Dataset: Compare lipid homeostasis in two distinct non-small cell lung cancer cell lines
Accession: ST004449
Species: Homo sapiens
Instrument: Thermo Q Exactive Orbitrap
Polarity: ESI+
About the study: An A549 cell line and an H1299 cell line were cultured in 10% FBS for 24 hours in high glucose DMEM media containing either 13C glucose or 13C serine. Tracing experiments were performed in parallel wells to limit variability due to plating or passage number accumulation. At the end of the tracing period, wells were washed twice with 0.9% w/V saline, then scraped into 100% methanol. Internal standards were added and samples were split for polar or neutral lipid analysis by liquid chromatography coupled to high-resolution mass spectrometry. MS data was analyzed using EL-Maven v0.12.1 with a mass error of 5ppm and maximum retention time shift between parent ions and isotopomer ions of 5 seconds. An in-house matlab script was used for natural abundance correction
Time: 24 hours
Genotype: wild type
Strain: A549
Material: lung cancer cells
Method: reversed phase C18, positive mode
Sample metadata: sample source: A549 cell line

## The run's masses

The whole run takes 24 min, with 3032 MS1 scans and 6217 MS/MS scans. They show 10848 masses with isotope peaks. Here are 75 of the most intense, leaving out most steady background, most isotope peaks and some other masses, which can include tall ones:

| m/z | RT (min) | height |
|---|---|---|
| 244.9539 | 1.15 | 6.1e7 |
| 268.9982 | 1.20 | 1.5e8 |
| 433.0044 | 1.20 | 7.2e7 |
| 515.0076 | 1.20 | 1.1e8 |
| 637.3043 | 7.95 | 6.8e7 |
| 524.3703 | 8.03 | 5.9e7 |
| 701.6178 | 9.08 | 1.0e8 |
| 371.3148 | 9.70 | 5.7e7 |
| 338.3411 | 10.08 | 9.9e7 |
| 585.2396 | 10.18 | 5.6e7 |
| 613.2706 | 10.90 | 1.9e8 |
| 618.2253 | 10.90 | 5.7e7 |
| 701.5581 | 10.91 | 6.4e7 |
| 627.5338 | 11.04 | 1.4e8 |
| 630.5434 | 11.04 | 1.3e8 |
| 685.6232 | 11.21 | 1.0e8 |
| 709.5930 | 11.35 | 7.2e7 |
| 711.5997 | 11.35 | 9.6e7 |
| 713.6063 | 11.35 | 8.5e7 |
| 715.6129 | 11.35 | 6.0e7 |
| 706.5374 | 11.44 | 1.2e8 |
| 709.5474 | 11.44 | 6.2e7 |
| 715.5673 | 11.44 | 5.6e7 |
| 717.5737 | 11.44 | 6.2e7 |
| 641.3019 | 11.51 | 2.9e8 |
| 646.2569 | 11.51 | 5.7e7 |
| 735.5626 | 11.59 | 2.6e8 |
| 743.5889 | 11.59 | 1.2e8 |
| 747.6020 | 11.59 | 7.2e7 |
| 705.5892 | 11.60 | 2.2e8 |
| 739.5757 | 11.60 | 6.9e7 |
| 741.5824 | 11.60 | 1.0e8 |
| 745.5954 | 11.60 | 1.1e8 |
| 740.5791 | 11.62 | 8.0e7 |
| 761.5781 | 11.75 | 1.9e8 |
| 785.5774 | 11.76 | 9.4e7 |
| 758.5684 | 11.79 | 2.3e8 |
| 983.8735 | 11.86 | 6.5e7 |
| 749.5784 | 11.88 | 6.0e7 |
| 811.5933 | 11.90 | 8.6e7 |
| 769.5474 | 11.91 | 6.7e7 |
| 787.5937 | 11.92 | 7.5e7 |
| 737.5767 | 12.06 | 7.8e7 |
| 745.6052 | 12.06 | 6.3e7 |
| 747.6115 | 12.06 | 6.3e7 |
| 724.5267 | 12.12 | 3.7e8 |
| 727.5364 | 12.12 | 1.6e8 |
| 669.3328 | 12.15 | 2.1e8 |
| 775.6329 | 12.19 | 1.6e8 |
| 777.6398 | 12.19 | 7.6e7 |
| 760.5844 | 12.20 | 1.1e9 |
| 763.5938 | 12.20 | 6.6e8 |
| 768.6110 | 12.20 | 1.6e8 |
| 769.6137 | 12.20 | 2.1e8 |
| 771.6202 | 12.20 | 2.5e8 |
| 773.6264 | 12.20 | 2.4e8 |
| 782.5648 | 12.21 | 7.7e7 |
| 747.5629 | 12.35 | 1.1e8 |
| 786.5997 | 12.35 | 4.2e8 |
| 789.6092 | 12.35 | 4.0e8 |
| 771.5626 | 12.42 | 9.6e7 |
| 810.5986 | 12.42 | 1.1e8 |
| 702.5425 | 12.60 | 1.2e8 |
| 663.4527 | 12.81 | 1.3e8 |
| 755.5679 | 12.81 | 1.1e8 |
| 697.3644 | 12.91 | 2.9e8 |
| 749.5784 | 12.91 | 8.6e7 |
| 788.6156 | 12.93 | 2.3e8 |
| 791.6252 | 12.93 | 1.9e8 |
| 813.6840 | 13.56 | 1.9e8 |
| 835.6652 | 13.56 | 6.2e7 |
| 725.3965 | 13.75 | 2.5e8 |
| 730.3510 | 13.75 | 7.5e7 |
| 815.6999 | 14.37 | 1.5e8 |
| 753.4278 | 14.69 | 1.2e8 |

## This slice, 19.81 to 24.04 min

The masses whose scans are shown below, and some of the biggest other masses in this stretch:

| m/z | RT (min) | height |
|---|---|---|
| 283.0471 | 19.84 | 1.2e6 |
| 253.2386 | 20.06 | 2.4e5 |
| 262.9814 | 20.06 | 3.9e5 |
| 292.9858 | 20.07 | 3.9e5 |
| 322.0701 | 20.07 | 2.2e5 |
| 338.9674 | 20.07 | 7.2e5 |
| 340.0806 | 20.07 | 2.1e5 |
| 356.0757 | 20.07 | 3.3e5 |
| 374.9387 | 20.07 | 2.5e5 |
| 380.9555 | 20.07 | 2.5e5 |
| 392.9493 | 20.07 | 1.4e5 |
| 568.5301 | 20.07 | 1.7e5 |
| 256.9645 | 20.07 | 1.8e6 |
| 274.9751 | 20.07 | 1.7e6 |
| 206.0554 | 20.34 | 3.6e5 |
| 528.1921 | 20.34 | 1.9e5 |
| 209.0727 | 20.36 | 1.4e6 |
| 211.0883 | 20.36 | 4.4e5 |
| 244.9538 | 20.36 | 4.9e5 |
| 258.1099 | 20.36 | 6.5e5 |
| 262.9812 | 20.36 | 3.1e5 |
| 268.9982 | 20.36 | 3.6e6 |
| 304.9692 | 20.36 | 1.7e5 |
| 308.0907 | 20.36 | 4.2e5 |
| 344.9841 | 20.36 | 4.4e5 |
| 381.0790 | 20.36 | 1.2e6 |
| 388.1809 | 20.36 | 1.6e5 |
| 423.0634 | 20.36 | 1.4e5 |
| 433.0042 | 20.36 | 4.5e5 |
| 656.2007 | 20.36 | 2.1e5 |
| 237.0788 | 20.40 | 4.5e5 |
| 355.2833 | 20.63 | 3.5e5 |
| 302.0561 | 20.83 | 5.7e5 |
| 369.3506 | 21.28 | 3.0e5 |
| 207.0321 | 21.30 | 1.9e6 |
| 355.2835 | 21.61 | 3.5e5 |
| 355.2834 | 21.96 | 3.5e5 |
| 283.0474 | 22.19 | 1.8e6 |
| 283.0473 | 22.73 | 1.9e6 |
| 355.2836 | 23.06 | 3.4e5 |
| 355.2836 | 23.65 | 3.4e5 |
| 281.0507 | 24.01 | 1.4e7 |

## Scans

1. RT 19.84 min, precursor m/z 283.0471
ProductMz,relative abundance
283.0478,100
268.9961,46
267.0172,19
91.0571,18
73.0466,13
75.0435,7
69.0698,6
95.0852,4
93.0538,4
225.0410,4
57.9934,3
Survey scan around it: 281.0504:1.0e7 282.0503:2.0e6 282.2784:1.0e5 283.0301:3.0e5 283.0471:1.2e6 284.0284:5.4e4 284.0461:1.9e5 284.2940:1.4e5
By mass alone: 95.0852 C7H11+, 93.0538 C3H9O3+, 75.0435 C3H7O2+, 69.0698 C5H9+.

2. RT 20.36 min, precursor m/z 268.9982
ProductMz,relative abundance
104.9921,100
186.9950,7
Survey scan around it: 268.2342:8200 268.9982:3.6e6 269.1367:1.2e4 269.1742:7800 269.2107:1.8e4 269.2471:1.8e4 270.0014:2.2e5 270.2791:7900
Probably not a sample metabolite as such: salt cluster ion, C6H9O6Na4+. Confidence 0.97.

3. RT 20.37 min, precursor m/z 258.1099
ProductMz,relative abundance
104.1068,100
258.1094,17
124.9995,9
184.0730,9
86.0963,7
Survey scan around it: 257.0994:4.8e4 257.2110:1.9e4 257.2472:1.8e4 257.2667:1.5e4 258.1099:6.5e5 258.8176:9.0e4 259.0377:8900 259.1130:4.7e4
C8H20NO6P, seen as [M+H]+. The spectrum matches Glycero-3-phosphocholine, C[N+](C)(C)CCOP(=O)([O-])OCC(O)CO (MSI level 2). Belongs to Lipids and lipid-like molecules > Glycerophospholipids.
Annotated peaks: 258.1094 = C8H21NO6P+ precursor; 184.0730 = C5H15NO4P+; 124.9995 = C2H6O4P+; 104.1068 = C5H14NO+; 86.0963 = C5H12N+

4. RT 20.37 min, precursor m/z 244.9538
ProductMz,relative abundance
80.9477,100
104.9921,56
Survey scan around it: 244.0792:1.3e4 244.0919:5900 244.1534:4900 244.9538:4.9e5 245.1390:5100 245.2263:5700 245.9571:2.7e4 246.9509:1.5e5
Reads as inorganic or metal-containing ion. Confidence 0.80.

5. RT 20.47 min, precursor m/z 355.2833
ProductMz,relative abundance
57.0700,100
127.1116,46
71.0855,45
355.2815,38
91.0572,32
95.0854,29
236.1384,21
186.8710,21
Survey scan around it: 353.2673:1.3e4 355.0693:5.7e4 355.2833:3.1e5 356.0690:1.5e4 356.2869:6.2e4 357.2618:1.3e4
Ion formula C21H39O4+; adduct and structure open. Confidence 1.00.
Annotated peaks: 355.2815 = C21H39O4+ precursor; 127.1116 = C8H15O+; 95.0854 = C7H11+; 71.0855 = C5H11+; 57.0700 = C4H9+

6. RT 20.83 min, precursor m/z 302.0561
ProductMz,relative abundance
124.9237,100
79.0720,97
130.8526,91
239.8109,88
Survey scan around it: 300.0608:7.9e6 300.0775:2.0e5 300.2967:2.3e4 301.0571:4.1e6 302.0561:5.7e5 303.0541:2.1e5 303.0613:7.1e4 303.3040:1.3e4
Reads as inorganic or metal-containing ion. Confidence 0.65.

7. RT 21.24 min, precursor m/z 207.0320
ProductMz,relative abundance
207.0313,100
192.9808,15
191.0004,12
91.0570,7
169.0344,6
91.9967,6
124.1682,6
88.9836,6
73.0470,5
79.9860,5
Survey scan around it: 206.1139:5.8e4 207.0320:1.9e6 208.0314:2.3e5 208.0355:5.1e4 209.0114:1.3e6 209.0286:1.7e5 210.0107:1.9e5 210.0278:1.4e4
Reads as metal adduct ion. Confidence 0.51.

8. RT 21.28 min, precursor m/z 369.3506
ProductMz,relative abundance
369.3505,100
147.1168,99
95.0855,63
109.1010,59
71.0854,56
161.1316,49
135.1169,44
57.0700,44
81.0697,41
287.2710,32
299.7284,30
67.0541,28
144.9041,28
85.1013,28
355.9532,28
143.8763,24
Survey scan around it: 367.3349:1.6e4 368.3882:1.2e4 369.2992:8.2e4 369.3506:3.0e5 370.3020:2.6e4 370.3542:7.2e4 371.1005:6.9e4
[M+H-2H2O]+ of C27H48O2; a weak lead is 5-beta-cholestan-3-beta,6-beta-diol, CC(C)CCCC(C)C1CCC2C3CC(O)C4CC(O)CCC4(C)C3CCC12C or something close to it. Confidence 0.64. Class: Steroids and steroid derivatives.
Annotated peaks: 369.3505 = C27H45+ precursor; 161.1316 = C12H17+; 147.1168 = C11H15+; 135.1169 = C10H15+; 109.1010 = C8H13+; 95.0855 = C7H11+; 85.1013 = C6H13+; 81.0697 = C6H9+; 71.0854 = C5H11+; 67.0541 = C5H7+; 57.0700 = C4H9+

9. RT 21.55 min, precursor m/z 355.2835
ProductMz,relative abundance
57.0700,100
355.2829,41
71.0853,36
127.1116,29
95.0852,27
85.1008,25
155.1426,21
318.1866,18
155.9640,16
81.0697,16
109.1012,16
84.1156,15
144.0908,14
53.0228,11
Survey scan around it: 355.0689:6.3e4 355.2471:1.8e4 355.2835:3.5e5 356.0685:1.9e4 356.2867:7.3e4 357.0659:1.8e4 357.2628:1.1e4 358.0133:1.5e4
Ion formula C21H39O4+; adduct and structure open. Confidence 1.00.
Annotated peaks: 355.2829 = C21H39O4+ precursor; 155.1426 = C10H19O+; 127.1116 = C8H15O+; 109.1012 = C8H13+; 95.0852 = C7H11+; 85.1008 = C6H13+; 81.0697 = C6H9+; 71.0853 = C5H11+; 57.0700 = C4H9+

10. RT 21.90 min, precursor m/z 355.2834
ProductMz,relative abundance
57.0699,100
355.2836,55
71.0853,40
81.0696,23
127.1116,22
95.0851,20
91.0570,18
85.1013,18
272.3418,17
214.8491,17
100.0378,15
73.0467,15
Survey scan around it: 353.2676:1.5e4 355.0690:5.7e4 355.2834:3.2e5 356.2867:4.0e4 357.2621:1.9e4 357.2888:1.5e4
Ion formula C21H39O4+; adduct and structure open. Confidence 1.00.
Annotated peaks: 355.2836 = C21H39O4+ precursor; 127.1116 = C8H15O+; 95.0851 = C7H11+; 85.1013 = C6H13+; 81.0696 = C6H9+; 71.0853 = C5H11+; 57.0699 = C4H9+

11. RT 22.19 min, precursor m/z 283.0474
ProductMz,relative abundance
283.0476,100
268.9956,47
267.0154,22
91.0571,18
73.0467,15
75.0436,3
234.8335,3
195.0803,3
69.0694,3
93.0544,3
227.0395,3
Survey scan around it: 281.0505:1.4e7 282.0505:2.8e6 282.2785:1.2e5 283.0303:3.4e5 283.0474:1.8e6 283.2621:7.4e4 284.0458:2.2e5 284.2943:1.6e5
By mass alone: 93.0544 C3H9O3+, 75.0436 C3H7O2+, 69.0694 C5H9+.

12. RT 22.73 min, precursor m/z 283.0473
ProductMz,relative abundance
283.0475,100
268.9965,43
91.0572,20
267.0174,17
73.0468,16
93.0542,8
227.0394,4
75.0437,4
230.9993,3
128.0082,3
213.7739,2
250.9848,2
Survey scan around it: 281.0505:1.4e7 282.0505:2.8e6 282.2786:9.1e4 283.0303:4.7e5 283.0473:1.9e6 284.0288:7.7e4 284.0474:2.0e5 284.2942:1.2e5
By mass alone: 93.0542 C3H9O3+, 75.0437 C3H7O2+.

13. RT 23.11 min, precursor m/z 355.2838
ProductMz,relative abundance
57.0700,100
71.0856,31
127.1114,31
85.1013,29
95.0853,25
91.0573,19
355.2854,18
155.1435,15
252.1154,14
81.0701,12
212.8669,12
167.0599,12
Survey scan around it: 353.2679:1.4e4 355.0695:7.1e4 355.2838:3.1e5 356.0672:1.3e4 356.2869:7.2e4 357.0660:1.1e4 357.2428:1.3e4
Ion formula C21H39O4+; adduct and structure open. Confidence 1.00.
Annotated peaks: 355.2854 = C21H39O4+ precursor; 155.1435 = C10H19O+; 127.1114 = C8H15O+; 95.0853 = C7H11+; 85.1013 = C6H13+; 81.0701 = C6H9+; 71.0856 = C5H11+; 57.0700 = C4H9+

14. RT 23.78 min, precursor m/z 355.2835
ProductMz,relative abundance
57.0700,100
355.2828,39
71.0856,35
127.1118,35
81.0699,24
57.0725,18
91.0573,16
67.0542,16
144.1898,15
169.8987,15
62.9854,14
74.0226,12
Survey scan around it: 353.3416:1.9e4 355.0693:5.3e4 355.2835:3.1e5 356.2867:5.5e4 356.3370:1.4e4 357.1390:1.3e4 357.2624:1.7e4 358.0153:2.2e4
Tentative composition C21H39O4+. Confidence 0.81.
Annotated peaks: 355.2828 = C21H39O4+ precursor; 127.1118 = C8H15O+; 81.0699 = C6H9+; 71.0856 = C5H11+; 67.0542 = C5H7+; 57.0700 = C4H9+

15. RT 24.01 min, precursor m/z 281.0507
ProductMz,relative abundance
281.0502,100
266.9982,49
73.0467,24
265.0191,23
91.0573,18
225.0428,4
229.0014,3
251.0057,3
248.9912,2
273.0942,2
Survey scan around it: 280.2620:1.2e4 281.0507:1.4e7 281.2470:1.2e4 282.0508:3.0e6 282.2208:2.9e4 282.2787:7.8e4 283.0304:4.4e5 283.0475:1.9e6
Reads as siloxane background ion. Confidence 0.95.

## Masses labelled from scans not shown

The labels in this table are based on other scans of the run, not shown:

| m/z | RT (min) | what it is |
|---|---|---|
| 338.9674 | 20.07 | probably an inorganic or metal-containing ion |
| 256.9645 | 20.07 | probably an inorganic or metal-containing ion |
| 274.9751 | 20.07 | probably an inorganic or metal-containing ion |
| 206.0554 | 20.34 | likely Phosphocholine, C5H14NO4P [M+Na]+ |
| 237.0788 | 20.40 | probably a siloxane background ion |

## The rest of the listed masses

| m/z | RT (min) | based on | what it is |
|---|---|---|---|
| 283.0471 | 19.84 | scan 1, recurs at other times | unknown (perhaps background, or a peak's tail) |
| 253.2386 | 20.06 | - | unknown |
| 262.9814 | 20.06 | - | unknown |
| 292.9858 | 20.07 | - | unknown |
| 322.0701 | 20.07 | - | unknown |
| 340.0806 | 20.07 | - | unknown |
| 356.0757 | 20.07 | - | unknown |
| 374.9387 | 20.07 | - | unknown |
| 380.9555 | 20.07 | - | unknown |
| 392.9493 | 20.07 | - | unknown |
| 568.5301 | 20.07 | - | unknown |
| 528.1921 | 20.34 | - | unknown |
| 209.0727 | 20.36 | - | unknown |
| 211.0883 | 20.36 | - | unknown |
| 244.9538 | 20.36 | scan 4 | probably an inorganic or metal-containing ion |
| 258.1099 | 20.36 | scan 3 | putatively Glycero-3-phosphocholine, C8H20NO6P [M+H]+ |
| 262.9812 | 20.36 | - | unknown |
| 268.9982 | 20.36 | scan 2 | probably a salt cluster ion |
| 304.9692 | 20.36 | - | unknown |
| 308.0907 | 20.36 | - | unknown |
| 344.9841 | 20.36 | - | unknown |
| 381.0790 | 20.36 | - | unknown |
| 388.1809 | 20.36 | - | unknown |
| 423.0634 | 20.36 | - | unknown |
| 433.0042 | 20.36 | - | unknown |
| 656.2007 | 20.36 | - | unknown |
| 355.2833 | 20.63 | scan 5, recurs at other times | C21H39O4+ (perhaps background, or a peak's tail) |
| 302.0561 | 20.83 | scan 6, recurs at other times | probably an inorganic or metal-containing ion (perhaps background, or a peak's tail) |
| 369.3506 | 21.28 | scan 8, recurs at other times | tentatively 5-beta-cholestan-3-beta,6-beta-diol or an isomer, C27H48O2 [M+H-2H2O]+ (perhaps background, or a peak's tail) |
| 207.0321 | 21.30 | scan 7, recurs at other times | probably a metal adduct ion (perhaps background, or a peak's tail) |
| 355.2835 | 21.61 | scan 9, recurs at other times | C21H39O4+ (perhaps background, or a peak's tail) |
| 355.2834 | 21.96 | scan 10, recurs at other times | C21H39O4+ (perhaps background, or a peak's tail) |
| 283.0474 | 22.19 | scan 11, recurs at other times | unknown (perhaps background, or a peak's tail) |
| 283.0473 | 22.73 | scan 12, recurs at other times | unknown (perhaps background, or a peak's tail) |
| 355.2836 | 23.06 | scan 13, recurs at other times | C21H39O4+ (perhaps background, or a peak's tail) |
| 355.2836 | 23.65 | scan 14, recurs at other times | tentatively C21H39O4+ (perhaps background, or a peak's tail) |
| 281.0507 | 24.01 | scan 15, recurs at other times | probably a siloxane background ion (perhaps background, or a peak's tail) |